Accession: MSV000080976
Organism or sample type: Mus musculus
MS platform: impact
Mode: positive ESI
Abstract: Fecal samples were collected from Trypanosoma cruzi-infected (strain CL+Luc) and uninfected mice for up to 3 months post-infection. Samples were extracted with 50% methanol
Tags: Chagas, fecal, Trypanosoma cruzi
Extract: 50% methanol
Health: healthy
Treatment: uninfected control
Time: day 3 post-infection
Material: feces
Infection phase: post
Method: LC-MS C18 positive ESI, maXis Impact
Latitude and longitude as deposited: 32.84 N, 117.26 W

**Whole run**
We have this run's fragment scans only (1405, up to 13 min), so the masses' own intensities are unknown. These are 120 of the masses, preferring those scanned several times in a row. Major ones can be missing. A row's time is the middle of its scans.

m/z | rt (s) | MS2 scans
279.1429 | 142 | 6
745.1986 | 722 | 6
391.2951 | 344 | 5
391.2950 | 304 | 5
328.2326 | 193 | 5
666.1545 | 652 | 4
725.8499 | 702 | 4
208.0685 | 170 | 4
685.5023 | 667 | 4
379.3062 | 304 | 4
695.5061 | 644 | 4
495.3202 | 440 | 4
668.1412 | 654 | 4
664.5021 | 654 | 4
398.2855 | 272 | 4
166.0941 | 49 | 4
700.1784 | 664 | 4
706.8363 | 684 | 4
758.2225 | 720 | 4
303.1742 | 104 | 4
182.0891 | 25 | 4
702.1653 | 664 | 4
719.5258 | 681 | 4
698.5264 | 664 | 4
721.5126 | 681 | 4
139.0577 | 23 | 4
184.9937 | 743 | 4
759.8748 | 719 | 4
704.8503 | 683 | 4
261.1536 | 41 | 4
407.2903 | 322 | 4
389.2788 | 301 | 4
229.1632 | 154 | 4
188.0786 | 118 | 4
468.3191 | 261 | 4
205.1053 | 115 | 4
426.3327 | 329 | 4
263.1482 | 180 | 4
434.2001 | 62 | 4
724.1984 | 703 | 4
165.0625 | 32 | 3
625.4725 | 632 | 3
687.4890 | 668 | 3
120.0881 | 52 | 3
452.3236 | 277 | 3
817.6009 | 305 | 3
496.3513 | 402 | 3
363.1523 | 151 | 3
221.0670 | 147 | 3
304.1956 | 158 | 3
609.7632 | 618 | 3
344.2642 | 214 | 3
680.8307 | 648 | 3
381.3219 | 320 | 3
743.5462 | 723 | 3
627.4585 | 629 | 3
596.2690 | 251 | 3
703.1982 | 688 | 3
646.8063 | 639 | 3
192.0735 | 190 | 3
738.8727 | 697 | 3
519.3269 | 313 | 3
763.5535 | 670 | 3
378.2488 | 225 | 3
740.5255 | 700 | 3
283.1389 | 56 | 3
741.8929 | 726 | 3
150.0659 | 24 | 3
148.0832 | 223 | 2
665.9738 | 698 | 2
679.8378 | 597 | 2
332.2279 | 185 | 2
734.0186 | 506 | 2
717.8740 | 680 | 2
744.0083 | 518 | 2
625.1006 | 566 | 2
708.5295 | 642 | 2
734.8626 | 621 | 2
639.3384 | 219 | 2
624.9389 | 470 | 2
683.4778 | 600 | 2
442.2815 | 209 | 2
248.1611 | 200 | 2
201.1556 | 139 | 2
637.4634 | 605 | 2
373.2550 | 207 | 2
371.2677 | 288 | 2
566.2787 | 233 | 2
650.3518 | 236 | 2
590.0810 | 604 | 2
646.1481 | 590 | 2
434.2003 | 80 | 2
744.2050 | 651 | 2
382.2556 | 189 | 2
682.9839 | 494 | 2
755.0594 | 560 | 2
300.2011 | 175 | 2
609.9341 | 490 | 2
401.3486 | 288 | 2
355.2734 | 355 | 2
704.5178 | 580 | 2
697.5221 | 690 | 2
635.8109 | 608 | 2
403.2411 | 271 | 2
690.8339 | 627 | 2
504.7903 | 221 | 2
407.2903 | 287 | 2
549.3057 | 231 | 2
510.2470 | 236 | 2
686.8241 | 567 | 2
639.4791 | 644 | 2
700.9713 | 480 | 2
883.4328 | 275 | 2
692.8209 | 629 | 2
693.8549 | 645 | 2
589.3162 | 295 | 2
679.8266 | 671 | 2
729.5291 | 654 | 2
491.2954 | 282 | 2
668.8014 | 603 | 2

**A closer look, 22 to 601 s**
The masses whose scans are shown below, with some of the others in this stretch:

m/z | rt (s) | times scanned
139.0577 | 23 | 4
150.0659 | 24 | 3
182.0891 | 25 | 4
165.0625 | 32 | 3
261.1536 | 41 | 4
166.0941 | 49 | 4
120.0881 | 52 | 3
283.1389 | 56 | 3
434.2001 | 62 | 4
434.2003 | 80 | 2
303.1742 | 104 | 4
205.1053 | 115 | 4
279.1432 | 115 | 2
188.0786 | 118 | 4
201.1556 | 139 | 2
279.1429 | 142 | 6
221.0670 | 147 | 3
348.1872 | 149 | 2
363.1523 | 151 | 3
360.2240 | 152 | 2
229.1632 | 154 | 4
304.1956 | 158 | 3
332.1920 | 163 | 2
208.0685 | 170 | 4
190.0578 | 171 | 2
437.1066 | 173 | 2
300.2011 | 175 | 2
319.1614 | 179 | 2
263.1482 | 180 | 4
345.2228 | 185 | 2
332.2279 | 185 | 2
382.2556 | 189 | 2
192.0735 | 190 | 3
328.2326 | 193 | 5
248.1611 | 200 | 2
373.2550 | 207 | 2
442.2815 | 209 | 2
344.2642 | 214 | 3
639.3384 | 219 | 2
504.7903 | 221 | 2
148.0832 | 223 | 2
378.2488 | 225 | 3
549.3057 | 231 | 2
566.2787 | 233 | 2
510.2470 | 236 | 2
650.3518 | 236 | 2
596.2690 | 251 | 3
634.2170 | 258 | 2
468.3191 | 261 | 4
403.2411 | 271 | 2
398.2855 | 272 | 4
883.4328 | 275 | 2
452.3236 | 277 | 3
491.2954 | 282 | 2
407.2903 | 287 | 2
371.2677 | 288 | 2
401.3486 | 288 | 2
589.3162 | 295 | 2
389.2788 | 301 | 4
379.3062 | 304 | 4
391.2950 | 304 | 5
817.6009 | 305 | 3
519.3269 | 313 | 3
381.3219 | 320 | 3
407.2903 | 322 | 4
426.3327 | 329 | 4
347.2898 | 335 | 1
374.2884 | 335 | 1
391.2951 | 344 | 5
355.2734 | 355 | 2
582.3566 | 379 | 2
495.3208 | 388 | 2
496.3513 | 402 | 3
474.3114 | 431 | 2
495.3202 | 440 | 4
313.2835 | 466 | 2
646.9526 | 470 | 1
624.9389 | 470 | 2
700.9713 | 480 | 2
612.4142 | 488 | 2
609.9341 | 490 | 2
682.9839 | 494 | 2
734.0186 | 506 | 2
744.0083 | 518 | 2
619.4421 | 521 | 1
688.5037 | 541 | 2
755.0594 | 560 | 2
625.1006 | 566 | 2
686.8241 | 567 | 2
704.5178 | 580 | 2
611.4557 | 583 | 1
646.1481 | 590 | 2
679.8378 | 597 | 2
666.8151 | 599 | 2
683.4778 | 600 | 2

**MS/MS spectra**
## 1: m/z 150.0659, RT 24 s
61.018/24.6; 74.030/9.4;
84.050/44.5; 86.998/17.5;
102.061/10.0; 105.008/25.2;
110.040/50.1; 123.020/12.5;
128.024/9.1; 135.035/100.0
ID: Mass differences fit C2H7N to 105.008.

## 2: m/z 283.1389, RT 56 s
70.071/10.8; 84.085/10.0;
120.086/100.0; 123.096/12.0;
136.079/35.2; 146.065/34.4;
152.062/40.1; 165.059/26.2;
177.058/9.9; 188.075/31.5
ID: No confident match or formula.

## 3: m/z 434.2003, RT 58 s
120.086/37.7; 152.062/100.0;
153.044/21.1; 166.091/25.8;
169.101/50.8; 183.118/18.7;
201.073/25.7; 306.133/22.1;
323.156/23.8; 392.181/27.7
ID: No confident match or formula.

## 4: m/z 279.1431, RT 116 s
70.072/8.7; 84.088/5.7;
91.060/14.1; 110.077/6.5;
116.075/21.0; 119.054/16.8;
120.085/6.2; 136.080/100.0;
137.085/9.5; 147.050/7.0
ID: Tentative composition C12H23O7+. This spectrum alone may not be enough to confirm it. Much of the strong signal is not assigned to this ion.

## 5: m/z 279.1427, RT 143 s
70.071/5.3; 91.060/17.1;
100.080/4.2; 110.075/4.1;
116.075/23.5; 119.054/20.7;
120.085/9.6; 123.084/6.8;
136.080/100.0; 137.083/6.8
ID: Tentative composition C12H23O7+. This spectrum alone may not be enough to confirm it. Much of the strong signal is not assigned to this ion.

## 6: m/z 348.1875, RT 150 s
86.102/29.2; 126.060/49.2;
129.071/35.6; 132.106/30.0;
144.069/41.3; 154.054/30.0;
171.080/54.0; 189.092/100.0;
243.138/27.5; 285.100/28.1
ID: Fragments with one fitting formula: 129.071 C10H9+.

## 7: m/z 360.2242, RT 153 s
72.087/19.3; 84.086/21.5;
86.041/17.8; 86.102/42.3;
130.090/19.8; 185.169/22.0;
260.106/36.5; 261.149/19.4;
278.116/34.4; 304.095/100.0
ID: Unassigned.

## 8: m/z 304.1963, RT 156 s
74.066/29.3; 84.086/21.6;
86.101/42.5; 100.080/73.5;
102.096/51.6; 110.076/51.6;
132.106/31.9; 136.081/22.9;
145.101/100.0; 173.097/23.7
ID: No confident match or formula.

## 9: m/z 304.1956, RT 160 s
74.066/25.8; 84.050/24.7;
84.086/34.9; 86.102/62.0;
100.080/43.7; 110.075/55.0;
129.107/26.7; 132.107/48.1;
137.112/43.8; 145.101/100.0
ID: Unassigned.

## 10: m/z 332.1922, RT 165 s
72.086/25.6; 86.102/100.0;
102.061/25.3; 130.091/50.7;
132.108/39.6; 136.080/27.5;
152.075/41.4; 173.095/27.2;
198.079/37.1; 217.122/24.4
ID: Unknown.

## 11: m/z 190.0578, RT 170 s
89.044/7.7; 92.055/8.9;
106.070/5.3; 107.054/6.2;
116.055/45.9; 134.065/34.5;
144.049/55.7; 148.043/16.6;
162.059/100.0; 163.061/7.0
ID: Probably not a sample metabolite as such: aluminium adduct ion, AlC10H11O2+.

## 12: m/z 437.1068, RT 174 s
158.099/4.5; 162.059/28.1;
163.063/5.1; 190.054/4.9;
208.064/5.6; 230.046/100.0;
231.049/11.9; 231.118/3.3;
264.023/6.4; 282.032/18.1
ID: Tentative formulas, best first: C16H25N2O8S2+ 0.09.

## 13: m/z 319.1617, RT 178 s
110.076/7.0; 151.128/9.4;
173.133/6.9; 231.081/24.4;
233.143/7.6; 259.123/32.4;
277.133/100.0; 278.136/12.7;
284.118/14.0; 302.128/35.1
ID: Reads as metal adduct ion.

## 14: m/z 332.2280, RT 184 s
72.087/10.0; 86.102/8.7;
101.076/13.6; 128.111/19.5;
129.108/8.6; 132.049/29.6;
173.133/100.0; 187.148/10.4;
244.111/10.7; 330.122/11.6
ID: Tentative formulas, best first: C17H34NO3S+ 0.15.

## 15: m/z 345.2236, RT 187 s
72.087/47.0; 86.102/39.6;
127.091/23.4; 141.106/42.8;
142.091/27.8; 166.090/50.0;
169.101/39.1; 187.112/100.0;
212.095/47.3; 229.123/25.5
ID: Unassigned.

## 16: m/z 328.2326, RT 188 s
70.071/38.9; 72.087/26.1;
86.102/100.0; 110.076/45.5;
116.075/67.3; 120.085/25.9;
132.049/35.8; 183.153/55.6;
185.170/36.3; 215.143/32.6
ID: Tentative composition C14H34NO7+. This spectrum alone may not be enough to confirm it. Much of the strong signal is not assigned to this ion.

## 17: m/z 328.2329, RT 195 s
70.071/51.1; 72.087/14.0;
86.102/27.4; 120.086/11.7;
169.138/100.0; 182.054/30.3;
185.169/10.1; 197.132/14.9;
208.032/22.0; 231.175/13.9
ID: Tentative composition C14H34NO7+. This spectrum alone may not be enough to confirm it. Much of the strong signal is not assigned to this ion.

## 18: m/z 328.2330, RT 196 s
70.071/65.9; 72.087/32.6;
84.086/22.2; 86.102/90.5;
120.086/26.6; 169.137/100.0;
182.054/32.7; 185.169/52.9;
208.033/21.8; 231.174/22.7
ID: Tentative composition C14H34NO7+. This spectrum alone may not be enough to confirm it. Much of the strong signal is not assigned to this ion.

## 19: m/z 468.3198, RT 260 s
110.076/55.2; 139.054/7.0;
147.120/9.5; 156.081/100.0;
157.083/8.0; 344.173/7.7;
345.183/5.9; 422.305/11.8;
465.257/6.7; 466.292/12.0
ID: Tentatively CCC=CCC=CCC=CCC=CCC=CCCCCCC(=O)NC(Cc1ncc[nH]1)C(=O)O or a related isomer (C28H41N3O3, [M+H]+). A better scan would help confirm this.
Assigned peaks: m/z 156.081 C11H10N+; m/z 139.054 C11H7+
Ranked candidates for C28H41N3O3 [M+H]+: CCC=CCC=CCC=CCC=CCC=CCCCCCC(=O)NC(Cc1ncc[nH]1)C(=O)O: 21%; not listed: 79%

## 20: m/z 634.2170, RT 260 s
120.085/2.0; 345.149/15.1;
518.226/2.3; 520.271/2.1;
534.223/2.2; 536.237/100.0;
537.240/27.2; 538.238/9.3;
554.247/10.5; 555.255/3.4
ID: Mass differences fit HPO3 to 554.247, H3PO4 to 536.237.

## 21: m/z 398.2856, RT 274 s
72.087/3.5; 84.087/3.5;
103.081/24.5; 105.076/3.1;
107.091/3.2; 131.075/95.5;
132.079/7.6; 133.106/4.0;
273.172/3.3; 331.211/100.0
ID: Tentative formulas, best first: C21H40N3O2S+ 0.11.

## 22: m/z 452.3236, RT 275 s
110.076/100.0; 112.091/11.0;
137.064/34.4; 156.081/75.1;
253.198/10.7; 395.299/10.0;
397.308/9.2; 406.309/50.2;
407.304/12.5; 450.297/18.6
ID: Mass differences fit CH3NO to 407.304.

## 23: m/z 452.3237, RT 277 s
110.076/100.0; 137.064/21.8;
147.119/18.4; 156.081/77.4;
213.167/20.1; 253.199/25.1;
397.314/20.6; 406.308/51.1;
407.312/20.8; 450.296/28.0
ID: Unknown.

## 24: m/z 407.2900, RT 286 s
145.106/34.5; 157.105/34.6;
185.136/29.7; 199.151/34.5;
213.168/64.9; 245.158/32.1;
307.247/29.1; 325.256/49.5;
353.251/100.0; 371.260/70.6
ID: Not annotated.

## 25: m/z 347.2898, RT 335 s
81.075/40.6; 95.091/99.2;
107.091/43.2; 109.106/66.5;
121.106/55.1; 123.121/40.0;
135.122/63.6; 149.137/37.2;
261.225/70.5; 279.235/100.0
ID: Unknown.

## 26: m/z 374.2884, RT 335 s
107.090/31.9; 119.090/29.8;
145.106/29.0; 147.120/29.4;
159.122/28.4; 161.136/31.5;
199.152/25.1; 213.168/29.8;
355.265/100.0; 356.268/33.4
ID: Tentative composition C20H40NO5+. This ion alone may not settle the call. Much of the strong signal is not assigned to this ion.

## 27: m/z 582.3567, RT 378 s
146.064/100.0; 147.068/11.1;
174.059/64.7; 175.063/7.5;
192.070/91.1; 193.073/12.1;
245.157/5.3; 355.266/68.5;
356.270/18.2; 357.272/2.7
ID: Tentative composition C30H50N3O6S+. The selected precursor is its M+2 isotope peak.

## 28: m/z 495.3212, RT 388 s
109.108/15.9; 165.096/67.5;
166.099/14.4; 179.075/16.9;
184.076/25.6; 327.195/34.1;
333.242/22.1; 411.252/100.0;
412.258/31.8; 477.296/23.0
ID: Tentative composition C23H48N2O7P+. This ion alone may not settle the call.

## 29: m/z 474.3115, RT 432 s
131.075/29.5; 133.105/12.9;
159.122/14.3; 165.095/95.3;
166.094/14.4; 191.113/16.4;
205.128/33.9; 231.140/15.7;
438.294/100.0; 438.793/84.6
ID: Mass differences fit 2 H2O to 438.294.

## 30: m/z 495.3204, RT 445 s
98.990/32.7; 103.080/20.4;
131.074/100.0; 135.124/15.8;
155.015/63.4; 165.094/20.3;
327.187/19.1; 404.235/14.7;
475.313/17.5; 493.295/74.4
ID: Mass differences fit HF to 475.313.

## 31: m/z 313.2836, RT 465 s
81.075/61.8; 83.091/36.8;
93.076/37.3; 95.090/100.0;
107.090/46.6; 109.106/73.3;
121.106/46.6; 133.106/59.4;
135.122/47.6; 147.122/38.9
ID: Tentative composition C18H37N2O2+. A better scan would help confirm this. Much of the strong signal is not assigned to this ion.

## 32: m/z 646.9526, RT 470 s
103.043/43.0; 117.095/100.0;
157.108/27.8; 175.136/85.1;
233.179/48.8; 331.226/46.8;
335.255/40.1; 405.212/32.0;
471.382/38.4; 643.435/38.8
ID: No annotation.

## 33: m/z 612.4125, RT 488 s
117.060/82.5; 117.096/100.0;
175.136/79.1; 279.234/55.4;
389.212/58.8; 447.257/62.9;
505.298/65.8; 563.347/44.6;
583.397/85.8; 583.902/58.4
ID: Not annotated.

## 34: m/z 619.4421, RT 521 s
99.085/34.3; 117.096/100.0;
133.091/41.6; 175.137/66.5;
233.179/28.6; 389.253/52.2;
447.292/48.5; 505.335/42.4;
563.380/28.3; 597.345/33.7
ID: Mass differences fit C4H8 to 563.380.

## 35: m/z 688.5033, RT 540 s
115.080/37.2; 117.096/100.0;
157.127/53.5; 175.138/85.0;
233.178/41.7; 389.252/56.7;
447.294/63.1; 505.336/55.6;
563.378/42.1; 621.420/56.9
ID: Tentative composition C37H70NO10+. This spectrum alone may not be enough to confirm it.

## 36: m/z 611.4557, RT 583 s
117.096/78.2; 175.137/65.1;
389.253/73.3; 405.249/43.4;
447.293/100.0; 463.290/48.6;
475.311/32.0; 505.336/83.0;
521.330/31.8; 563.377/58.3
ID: Tentative composition C35H63O8+. This ion alone may not settle the call. Much of the strong signal is not assigned to this ion.

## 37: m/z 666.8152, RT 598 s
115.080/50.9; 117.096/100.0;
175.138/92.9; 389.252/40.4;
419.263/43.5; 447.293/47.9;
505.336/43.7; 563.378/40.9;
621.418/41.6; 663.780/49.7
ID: Reads as inorganic or metal-containing ion. A better scan would help confirm this.

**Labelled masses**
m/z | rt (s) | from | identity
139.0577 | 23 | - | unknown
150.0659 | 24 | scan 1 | unknown
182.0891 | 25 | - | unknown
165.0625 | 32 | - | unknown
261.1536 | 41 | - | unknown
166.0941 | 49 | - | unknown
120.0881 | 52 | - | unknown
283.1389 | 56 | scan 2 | unknown
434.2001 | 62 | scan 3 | unknown
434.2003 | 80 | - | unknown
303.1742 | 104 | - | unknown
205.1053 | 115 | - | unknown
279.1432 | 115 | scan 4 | tentatively C12H23O7+ (the spectrum may be mixed)
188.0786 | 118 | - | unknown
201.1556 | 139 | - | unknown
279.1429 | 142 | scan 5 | tentatively C12H23O7+ (the spectrum may be mixed)
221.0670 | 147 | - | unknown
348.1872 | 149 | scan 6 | unknown
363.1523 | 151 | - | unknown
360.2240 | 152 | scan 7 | unknown
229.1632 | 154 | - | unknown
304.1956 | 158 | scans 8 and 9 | unknown
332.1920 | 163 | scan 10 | unknown
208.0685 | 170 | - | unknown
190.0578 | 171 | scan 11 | probably an aluminium adduct ion
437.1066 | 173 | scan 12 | unknown
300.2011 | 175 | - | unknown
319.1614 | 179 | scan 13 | probably a metal adduct ion
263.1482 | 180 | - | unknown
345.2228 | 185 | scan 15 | unknown
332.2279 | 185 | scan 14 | unknown
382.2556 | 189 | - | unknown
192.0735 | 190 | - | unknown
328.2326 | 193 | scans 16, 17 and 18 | tentatively C14H34NO7+ (the spectrum may be mixed)
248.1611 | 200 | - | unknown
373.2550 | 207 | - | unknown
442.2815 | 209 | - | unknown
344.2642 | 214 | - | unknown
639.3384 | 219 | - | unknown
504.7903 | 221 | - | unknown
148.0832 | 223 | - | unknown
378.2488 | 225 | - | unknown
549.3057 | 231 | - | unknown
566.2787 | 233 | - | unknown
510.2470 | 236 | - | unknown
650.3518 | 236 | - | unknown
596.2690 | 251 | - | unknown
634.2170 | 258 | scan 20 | unknown
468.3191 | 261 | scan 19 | tentatively CCC=CCC=CCC=CCC=CCC=CCCCCCC(=O)NC(Cc1ncc[nH]1)C(=O)O or an isomer, C28H41N3O3 [M+H]+
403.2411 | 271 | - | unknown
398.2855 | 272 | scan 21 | unknown
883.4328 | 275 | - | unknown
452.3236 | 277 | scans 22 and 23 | unknown
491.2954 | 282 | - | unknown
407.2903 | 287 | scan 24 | unknown
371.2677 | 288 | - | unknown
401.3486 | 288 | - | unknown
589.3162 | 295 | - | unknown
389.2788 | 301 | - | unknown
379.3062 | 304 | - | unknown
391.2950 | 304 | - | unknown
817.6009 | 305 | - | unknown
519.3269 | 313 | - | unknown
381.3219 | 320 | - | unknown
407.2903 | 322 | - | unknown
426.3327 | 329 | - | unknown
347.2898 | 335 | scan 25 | unknown
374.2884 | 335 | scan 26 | tentatively C20H40NO5+ (the spectrum may be mixed)
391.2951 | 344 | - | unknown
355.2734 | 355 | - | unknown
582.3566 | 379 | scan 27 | perhaps an isotope peak of C30H50N3O6S+
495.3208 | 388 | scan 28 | tentatively C23H48N2O7P+
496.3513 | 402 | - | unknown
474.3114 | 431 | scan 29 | unknown
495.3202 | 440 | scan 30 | unknown
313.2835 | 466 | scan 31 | tentatively C18H37N2O2+ (the spectrum may be mixed)
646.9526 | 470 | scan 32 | unknown
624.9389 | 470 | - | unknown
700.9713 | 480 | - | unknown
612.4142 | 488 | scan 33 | unknown
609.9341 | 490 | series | probably an ethoxylated polymer, in a series with steps of C2H4O
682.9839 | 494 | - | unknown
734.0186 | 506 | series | probably an ethoxylated polymer, in a series with steps of C2H4O
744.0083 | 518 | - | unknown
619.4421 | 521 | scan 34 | unknown
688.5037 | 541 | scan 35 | tentatively C37H70NO10+
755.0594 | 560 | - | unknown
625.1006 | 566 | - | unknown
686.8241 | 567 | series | probably an ethoxylated polymer, in a series with steps of C2H4O
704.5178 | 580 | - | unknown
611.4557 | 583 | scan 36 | tentatively C35H63O8+ (the spectrum may be mixed)
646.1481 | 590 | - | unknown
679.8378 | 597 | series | probably an ethoxylated polymer, in a series with steps of C2H4O
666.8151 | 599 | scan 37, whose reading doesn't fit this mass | probably an ethoxylated polymer, in a series with steps of C2H4O
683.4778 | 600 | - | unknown